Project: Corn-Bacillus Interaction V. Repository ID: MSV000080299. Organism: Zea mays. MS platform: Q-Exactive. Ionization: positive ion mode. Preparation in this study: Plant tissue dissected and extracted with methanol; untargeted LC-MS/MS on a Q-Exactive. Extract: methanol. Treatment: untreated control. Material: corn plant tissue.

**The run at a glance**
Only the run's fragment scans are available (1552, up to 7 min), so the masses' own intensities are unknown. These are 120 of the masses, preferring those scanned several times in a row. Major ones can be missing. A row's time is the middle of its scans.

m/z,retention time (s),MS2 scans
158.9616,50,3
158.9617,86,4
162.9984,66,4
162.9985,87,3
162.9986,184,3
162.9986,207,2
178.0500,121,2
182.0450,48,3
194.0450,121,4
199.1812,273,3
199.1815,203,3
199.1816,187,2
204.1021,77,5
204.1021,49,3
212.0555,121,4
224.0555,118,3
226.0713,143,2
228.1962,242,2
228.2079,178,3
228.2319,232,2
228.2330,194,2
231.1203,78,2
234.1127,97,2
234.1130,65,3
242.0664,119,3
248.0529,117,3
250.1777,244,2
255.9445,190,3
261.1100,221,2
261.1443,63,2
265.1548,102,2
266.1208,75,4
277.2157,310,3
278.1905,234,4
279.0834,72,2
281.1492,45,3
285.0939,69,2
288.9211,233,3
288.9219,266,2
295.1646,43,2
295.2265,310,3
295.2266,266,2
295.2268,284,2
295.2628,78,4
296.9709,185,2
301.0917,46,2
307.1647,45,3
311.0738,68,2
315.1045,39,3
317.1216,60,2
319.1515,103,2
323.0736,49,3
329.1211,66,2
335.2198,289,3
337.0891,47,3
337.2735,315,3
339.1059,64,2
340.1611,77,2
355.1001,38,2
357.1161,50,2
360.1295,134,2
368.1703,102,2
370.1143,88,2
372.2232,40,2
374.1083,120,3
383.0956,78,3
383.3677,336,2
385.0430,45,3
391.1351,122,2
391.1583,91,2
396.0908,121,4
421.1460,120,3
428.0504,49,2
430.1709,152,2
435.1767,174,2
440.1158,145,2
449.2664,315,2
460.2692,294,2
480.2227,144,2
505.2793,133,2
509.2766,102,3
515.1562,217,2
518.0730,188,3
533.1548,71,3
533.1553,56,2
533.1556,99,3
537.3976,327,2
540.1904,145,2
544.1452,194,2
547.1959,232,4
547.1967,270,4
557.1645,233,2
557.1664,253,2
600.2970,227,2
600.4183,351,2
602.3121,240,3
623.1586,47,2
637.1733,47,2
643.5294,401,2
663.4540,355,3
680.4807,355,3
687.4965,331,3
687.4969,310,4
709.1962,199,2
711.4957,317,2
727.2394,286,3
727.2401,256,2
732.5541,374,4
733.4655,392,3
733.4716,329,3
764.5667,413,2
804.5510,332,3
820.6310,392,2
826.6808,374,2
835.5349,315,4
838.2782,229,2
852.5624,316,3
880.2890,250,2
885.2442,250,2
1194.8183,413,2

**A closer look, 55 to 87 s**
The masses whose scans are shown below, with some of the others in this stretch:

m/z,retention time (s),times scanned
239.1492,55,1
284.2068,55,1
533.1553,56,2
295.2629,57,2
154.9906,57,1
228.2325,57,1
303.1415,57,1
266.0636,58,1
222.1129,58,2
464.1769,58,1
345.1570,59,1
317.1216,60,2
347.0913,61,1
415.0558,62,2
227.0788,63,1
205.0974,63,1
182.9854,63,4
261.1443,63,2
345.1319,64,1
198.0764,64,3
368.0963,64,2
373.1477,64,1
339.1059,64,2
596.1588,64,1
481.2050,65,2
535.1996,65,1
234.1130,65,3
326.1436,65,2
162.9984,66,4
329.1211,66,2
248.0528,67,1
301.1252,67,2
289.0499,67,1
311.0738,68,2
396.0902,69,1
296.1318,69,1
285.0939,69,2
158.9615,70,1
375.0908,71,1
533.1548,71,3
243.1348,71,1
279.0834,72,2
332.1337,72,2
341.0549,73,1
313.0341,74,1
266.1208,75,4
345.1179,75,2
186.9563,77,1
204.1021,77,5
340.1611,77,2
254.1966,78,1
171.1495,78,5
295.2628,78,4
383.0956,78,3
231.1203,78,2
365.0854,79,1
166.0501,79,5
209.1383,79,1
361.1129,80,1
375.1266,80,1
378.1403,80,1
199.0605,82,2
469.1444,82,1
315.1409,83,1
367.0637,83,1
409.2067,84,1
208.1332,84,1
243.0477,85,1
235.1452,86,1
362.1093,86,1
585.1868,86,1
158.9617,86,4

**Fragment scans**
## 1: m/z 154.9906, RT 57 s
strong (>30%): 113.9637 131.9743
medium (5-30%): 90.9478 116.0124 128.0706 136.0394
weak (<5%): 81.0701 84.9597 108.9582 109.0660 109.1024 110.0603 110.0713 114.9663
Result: Reads as inorganic or metal-containing ion.

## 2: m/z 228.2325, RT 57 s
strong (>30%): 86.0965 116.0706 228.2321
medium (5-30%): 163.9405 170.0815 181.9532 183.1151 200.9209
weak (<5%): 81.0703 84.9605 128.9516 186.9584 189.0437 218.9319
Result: Reads as inorganic or metal-containing ion. This scan alone may not settle the call.

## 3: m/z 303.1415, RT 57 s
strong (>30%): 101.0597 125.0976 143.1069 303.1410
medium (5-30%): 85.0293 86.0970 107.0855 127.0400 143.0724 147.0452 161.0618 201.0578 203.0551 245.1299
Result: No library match. Formula: undetermined. Fragments with one fitting formula: 143.1069 C8H15O2+, 107.0855 C8H11+, 86.0970 C5H12N+.

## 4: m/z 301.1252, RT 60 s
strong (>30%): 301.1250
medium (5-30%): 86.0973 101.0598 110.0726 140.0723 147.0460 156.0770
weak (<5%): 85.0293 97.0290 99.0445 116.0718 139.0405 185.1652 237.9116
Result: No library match. Formula: undetermined. Fragments with one fitting formula: 101.0598 C5H9O2+, 99.0445 C5H7O2+, 97.0290 C5H5O2+, 86.0973 C5H12N+, 85.0293 C4H5O2+.

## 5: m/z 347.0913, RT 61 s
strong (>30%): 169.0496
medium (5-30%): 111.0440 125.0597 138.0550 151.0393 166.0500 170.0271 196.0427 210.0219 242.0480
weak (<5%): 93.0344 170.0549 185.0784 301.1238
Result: C13H19N2O7S+; most likely C13H18N2O7S as [M+H]+. No structure assigned. This scan alone may not settle the call.
Annotated peaks:
242.0480 C10H12NO4S+ loss of C3H7NO3
210.0219 C9H8NO3S+ loss of C4H11NO4
196.0427 C9H10NO2S+ loss of C4H9NO5
170.0271 C7H8NO2S+ loss of C6H11NO5
169.0496 C8H9O4+ loss of C5H10N2O3S
166.0500 C8H8NO3+ loss of C5H11NO4S
151.0393 C8H7O3+ loss of C5H12N2O4S
138.0550 C7H8NO2+
125.0597 C7H9O2+
111.0440 C6H7O2+

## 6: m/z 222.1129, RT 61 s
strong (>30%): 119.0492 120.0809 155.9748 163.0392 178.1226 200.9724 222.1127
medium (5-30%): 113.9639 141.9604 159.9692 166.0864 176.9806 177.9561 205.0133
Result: Ion formula C12H16NO3+; adduct and structure open.

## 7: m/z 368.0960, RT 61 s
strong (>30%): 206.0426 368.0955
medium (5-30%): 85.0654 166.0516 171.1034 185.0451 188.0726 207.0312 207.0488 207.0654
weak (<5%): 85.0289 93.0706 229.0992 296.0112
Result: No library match. Formula: undetermined. Precursor loses C6H10O5 to 206.0426. Fragments with one fitting formula: 85.0654 C5H9O+.

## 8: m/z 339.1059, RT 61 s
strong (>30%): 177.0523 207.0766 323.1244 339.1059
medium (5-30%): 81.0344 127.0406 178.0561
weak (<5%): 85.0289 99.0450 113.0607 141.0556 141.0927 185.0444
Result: Ion formula C14H20NaO8+; adduct and structure open. This scan alone may not settle the call.

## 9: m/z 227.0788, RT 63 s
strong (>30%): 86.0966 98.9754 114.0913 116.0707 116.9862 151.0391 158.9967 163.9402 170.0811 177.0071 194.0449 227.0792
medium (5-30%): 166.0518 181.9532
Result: Ion formula C11H12N2NaO2+; adduct and structure open. Another ion of the same compound would help confirm this.

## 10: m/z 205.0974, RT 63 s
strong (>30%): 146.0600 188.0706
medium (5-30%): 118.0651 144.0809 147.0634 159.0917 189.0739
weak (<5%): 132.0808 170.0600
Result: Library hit: Tryptophan; C11H12N2O2; [M+H]+; NC(Cc1c[nH]c2ccccc12)C(=O)O. The isomer O=C(O)CNCc1c[nH]c2ccccc12 fits about as well. Belongs to Organoheterocyclic compounds > Indoles and derivatives.
Annotated peaks:
188.0706 C11H10NO2+ loss of NH3
170.0600 C11H8NO+ loss of H2O + NH3
159.0917 C10H11N2+ loss of CH2O2
146.0600 C9H8NO+ loss of C2H5NO
144.0809 C10H10N+ loss of CH3NO2
132.0808 C9H10N+ loss of C2H3NO2
118.0651 C8H8N+ loss of C3H5NO2

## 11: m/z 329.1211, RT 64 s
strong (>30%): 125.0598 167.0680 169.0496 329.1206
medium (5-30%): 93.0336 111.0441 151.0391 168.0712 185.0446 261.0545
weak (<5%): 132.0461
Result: C13H22NaO8+; most likely C13H22O8 as [M+Na]+. No structure assigned.
Annotated peaks:
329.1206 C13H22NaO8+ precursor
185.0446 C8H9O5+
169.0496 C8H9O4+
167.0680 C7H12NaO3+ loss of C6H10O5
151.0391 C8H7O3+
125.0598 C7H9O2+
111.0441 C6H7O2+
93.0336 C6H5O+

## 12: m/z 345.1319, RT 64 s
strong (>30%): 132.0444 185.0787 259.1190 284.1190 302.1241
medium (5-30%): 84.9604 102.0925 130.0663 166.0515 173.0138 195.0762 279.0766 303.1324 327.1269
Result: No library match. Formula: undetermined.

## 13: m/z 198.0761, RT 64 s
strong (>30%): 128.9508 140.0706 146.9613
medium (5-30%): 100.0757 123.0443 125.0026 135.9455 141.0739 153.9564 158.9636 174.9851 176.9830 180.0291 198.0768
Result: Ion formula probably C9H12NO4+. This scan alone may not settle the call. Some main peaks are unassigned, so the spectrum may be mixed.

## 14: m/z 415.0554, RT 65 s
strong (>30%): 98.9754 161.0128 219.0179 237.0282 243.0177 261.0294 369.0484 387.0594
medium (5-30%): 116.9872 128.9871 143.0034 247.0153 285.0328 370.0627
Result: Reads as metal adduct ion.

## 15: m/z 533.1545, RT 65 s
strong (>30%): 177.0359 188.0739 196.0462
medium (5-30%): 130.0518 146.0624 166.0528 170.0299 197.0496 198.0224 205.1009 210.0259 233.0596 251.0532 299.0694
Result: C20H29N4O11S+; most likely C20H28N4O11S as [M+H]+. No structure assigned. This scan alone may not settle the call.
Annotated peaks:
299.0694 C12H15N2O5S+
251.0532 C16H11OS+
198.0224 C8H8NO3S+
196.0462 C5H10NO7+
188.0739 C8H14NO2S+
177.0359 C8H7N3S+•
170.0299 C3H8NO7+
166.0528 C5H12NO3S+
130.0518 C8H6N2+•

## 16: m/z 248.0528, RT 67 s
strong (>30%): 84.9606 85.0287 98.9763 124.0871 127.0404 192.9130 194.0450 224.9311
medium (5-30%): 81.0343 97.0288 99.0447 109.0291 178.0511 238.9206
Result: Likely iron adduct ion: FeC9H20O2S+.

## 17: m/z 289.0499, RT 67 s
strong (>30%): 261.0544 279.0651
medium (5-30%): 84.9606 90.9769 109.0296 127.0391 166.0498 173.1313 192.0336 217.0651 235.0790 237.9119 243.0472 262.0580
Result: Likely iron adduct ion: FeC12H18O3Na+. This scan alone may not settle the call.

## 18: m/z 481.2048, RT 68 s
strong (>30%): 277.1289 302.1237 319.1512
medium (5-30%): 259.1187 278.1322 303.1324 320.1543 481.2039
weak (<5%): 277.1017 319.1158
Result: Ion formula probably C19H33N2O12+. This scan alone may not settle the call.
Annotated peaks:
481.2039 C19H33N2O12+ precursor
319.1512 C13H23N2O7+ loss of C6H10O5
302.1237 C13H20NO7+ loss of C6H13NO5
277.1289 C12H21O7+
259.1187 C12H19O6+

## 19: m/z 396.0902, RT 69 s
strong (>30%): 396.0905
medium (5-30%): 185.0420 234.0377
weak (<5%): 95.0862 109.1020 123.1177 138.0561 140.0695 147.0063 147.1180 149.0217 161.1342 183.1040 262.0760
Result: Ion formula probably C15H19NNaO10+. This scan alone may not settle the call.
Structure candidates for C15H19NO10 [M+Na]+, most likely first:
19% DIMBOA + O-Hex, COc1ccc2c(c1)OC(OC1OC(CO)C(O)C(O)C1O)C(=O)N2O
81% not listed
Annotated peaks:
396.0905 C15H19NNaO10+ precursor
234.0377 C9H9NNaO5+ loss of C6H10O5
185.0420 C6H10NaO5+
149.0217 C6H6NaO3+
147.0063 C6H4NaO3+
123.1177 C9H15+
109.1020 C8H13+
95.0862 C7H11+

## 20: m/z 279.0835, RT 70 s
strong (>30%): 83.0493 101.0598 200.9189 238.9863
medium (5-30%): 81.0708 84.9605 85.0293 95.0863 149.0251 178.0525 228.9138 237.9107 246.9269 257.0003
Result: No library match. Formula: undetermined. Fragments with one fitting formula: 101.0598 C5H9O2+, 95.0863 C7H11+, 83.0493 C5H7O+.

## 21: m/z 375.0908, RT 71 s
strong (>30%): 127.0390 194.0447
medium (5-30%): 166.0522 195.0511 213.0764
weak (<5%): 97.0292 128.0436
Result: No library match. Formula candidates: C14H14F3N4O5+, score 0.17.

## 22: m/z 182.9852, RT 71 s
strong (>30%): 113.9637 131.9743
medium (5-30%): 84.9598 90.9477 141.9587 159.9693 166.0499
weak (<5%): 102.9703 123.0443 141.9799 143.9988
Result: Reads as inorganic or metal-containing ion.

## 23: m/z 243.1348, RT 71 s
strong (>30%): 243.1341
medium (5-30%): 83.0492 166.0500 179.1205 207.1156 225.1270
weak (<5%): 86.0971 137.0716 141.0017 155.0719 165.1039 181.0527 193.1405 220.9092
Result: Ion formula probably C11H19N2O4+. This scan alone may not settle the call.

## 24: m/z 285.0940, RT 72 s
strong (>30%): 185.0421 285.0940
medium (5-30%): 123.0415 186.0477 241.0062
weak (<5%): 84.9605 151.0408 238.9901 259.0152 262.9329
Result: C11H18NaO7+; most likely C11H18O7 as [M+Na]+. No structure assigned. This scan alone may not settle the call.
Annotated peaks:
285.0940 C11H18NaO7+ precursor
185.0421 C6H10NaO5+ loss of C5H8O2
123.0415 C5H8NaO2+ loss of C6H10O5

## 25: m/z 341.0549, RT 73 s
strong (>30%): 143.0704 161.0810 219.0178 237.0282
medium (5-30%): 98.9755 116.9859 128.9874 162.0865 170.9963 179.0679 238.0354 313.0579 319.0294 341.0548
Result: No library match. Formula: undetermined. Fragments with one fitting formula: 143.0704 C7H11O3+.

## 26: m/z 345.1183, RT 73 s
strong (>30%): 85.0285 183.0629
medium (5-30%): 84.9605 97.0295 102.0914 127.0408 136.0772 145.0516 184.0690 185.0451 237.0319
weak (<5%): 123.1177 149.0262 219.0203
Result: Ion formula probably C13H22NaO9+.
Annotated peaks:
185.0451 C8H9O5+
183.0629 C7H12NaO4+ loss of C6H10O5
123.1177 C9H15+
85.0285 C4H5O2+

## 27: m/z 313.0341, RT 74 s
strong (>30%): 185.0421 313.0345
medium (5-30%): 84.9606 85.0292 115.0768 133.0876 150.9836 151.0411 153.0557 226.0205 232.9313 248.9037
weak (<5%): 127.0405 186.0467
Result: Reads as inorganic or metal-containing ion. This scan alone may not settle the call.

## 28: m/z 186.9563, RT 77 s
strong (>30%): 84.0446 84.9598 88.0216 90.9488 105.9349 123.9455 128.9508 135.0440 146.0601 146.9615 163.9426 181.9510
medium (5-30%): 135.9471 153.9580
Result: Reads as inorganic or metal-containing ion.

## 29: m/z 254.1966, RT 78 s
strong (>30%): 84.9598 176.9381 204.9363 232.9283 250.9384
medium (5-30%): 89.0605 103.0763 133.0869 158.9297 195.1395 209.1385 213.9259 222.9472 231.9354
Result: Ion formula probably C11H28NO5+. This scan alone may not settle the call. Some main peaks are unassigned, so the spectrum may be mixed.

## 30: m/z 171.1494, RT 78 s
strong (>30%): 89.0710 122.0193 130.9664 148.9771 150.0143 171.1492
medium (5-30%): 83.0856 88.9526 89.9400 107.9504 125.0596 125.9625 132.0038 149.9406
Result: Ion formula probably C9H19N2O+. This scan alone may not settle the call. Some main peaks are unassigned, so the spectrum may be mixed.

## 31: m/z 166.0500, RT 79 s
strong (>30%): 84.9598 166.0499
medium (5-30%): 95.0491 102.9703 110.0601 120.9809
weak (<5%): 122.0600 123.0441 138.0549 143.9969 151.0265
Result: Likely calcium adduct ion: CaC2H12N3O3+.

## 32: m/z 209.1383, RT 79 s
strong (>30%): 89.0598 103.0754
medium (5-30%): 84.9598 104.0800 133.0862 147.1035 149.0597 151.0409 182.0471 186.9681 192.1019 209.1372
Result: [M+H]+ of C9H20O5; best candidate, uncertain: COCCOCCOCCOCCO. Likely class: Organooxygen compounds.
Structure candidates for C9H20O5 [M+H]+, most likely first:
52% COCCOCCOCCOCCO
48% not listed
Annotated peaks:
209.1372 C9H21O5+ precursor
133.0862 C6H13O3+ loss of C3H8O2
103.0754 C5H11O2+ loss of C4H10O3
89.0598 C4H9O2+ loss of C5H12O3

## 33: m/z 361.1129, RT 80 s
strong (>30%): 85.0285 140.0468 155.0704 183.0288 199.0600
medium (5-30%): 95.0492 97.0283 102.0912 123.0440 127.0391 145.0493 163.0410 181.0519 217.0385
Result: Glucosyringic acid, COc1cc(C(=O)O)cc(OC)c1OC1OC(CO)C(O)C(O)C1O or a close isomer (C15H20O10, [M+H]+).
Structure candidates for C15H20O10 [M+H]+, most likely first:
43% Glucosyringic acid, COc1cc(C(=O)O)cc(OC)c1OC1OC(CO)C(O)C(O)C1O
6% Benzoic acid + 1O, 2MeO, O-Hex, COc1cc(C(=O)OC2OC(CO)C(O)C(O)C2O)cc(OC)c1O
3% COc1cc(C(=O)OC2OC(CO)C(O)C(O)C2O)cc(O)c1OC
48% not listed
Annotated peaks:
199.0600 C9H11O5+ loss of C6H10O5
183.0288 C8H7O5+ loss of C7H14O5
155.0704 C8H11O3+
145.0493 C6H9O4+
140.0468 C7H8O3+•
127.0391 C6H7O3+
123.0440 C7H7O2+
97.0283 C5H5O2+
95.0492 C6H7O+
85.0285 C4H5O2+

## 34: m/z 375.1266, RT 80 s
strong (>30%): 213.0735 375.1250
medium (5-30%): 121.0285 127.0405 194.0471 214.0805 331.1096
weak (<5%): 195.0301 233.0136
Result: Ion formula probably C14H24NaO10+.
Annotated peaks:
375.1250 C14H24NaO10+ precursor
213.0735 C8H14NaO5+ loss of C6H10O5
121.0285 C7H5O2+

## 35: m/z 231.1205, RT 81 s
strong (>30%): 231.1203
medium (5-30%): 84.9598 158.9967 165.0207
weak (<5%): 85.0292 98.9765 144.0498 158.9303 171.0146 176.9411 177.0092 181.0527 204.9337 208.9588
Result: Elutes with scan 32, and the two masses fit one molecule, C9H20O5, as [M+H]+ there and [M+Na]+ here. That would make the ion C9H20NaO5+.

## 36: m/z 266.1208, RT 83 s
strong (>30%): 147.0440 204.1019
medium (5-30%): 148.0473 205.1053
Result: C14H20NO2S+; most likely C14H20NO2S as [M]+. No structure assigned.
Structure candidates for C14H20NO2S [M]+, most likely first:
24% C[S+](C)CCCNC(=O)C=Cc1ccc(O)cc1 (in silico)
76% not listed
Annotated peaks:
204.1019 C12H14NO2+ loss of C2H6S
147.0440 C9H7O2+ loss of C5H13NS

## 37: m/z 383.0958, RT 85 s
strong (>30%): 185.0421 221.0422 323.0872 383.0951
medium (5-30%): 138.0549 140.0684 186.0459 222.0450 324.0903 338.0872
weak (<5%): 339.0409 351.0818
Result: Elutes with scan 33, and together they fit one molecule, C15H20O10, as [M+H]+ there and [M+Na]+ here. That would make the ion C15H20NaO10+.
Structure candidates for C15H20O10 [M+Na]+, most likely first:
7% Benzoic acid + 1O, 2MeO, O-Hex, COc1cc(C(=O)OC2OC(CO)C(O)C(O)C2O)cc(OC)c1O
5% Glucosyringic acid, COc1cc(C(=O)O)cc(OC)c1OC1OC(CO)C(O)C(O)C1O
88% not listed
Annotated peaks:
383.0951 C15H20NaO10+ precursor
221.0422 C9H10NaO5+ loss of C6H10O5
185.0421 C6H10NaO5+ loss of C9H10O5

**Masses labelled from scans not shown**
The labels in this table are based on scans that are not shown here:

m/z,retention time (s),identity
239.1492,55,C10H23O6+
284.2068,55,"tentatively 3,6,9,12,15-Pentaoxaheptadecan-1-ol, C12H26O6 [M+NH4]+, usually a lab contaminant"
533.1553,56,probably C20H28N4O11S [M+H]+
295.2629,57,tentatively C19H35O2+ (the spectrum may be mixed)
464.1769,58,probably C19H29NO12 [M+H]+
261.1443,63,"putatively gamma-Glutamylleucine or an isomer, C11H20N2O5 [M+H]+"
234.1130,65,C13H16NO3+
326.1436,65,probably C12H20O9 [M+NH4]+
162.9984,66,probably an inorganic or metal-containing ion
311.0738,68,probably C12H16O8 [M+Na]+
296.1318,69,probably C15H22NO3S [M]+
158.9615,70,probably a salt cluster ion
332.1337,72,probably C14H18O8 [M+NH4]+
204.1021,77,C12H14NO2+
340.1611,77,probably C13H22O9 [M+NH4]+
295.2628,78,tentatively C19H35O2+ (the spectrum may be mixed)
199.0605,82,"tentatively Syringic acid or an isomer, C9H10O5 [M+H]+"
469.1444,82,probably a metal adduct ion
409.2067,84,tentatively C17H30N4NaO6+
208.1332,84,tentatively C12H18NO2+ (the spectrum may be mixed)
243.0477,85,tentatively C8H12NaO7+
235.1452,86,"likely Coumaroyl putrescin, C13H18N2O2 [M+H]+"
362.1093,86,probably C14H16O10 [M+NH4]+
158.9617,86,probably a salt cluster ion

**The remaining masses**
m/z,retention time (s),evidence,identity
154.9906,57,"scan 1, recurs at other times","probably an inorganic or metal-containing ion (perhaps background, or a peak's tail)"
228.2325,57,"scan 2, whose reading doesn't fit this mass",no label
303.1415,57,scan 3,no label
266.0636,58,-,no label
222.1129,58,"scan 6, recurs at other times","probably C12H16NO3+ (perhaps background, or a peak's tail)"
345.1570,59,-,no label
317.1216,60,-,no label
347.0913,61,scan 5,probably C13H18N2O7S [M+H]+
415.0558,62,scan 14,probably a metal adduct ion
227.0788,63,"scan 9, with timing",probably [M+Na]+ of the molecule that gives 205.0974 (putatively Tryptophan or an isomer)
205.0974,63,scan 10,"putatively Tryptophan or an isomer, C11H12N2O2 [M+H]+"
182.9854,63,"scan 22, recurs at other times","probably an inorganic or metal-containing ion (perhaps background, or a peak's tail)"
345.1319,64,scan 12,no label
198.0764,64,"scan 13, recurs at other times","tentatively C9H12NO4+ (the spectrum may be mixed) (perhaps background, or a peak's tail)"
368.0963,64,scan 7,no label
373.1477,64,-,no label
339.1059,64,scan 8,probably C14H20NaO8+
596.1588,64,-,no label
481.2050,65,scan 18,tentatively C19H33N2O12+
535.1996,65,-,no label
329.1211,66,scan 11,probably C13H22O8 [M+Na]+
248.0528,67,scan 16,probably an iron adduct ion
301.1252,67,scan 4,no label
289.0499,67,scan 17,probably an iron adduct ion
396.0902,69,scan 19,tentatively C15H19NNaO10+
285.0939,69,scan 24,probably C11H18O7 [M+Na]+
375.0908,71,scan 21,no label
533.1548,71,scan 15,probably C20H28N4O11S [M+H]+
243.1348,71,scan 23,tentatively C11H19N2O4+
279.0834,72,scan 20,no label
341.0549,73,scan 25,no label
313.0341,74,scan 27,probably an inorganic or metal-containing ion
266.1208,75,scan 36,probably C14H20NO2S [M]+
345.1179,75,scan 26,tentatively C13H22NaO9+
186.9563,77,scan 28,probably an inorganic or metal-containing ion
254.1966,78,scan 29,tentatively C11H28NO5+ (the spectrum may be mixed)
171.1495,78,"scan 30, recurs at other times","tentatively C9H19N2O+ (the spectrum may be mixed) (perhaps background, or a peak's tail)"
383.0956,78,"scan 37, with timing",probably [M+Na]+ of the molecule that gives 361.1129 (Glucosyringic acid or an isomer)
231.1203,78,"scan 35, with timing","probably [M+Na]+ of the molecule that gives 209.1383 (tentatively COCCOCCOCCOCCO), usually a lab contaminant"
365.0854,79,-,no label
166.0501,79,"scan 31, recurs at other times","probably a calcium adduct ion (perhaps background, or a peak's tail)"
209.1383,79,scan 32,"tentatively COCCOCCOCCOCCO, C9H20O5 [M+H]+, usually a lab contaminant"
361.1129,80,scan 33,"Glucosyringic acid or an isomer, C15H20O10 [M+H]+"
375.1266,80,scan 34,tentatively C14H24NaO10+
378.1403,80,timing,probably [M+NH4]+ of the molecule that gives 361.1129 (Glucosyringic acid or an isomer)
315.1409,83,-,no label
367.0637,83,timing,probably [M+Na]+ of the molecule that gives 362.1093 (C14H16O10)
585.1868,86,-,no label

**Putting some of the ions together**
- At 63 s, 2 masses probably come from one molecule, putatively Tryptophan or an isomer (C11H12N2O2): 205.0974 [M+H]+ and 227.0788 [M+Na]+.
- At 79 s, 2 masses probably come from one molecule, tentatively COCCOCCOCCOCCO (C9H20O5), usually a lab contaminant: 209.1383 [M+H]+ and 231.1203 [M+Na]+.
- At 80 s, 3 masses probably come from one molecule, Glucosyringic acid or an isomer (C15H20O10): 361.1129 [M+H]+, 383.0956 [M+Na]+ and 378.1403 [M+NH4]+.
- At 86 s, 2 masses probably come from one molecule, C14H16O10: 362.1093 [M+NH4]+ and 367.0637 [M+Na]+.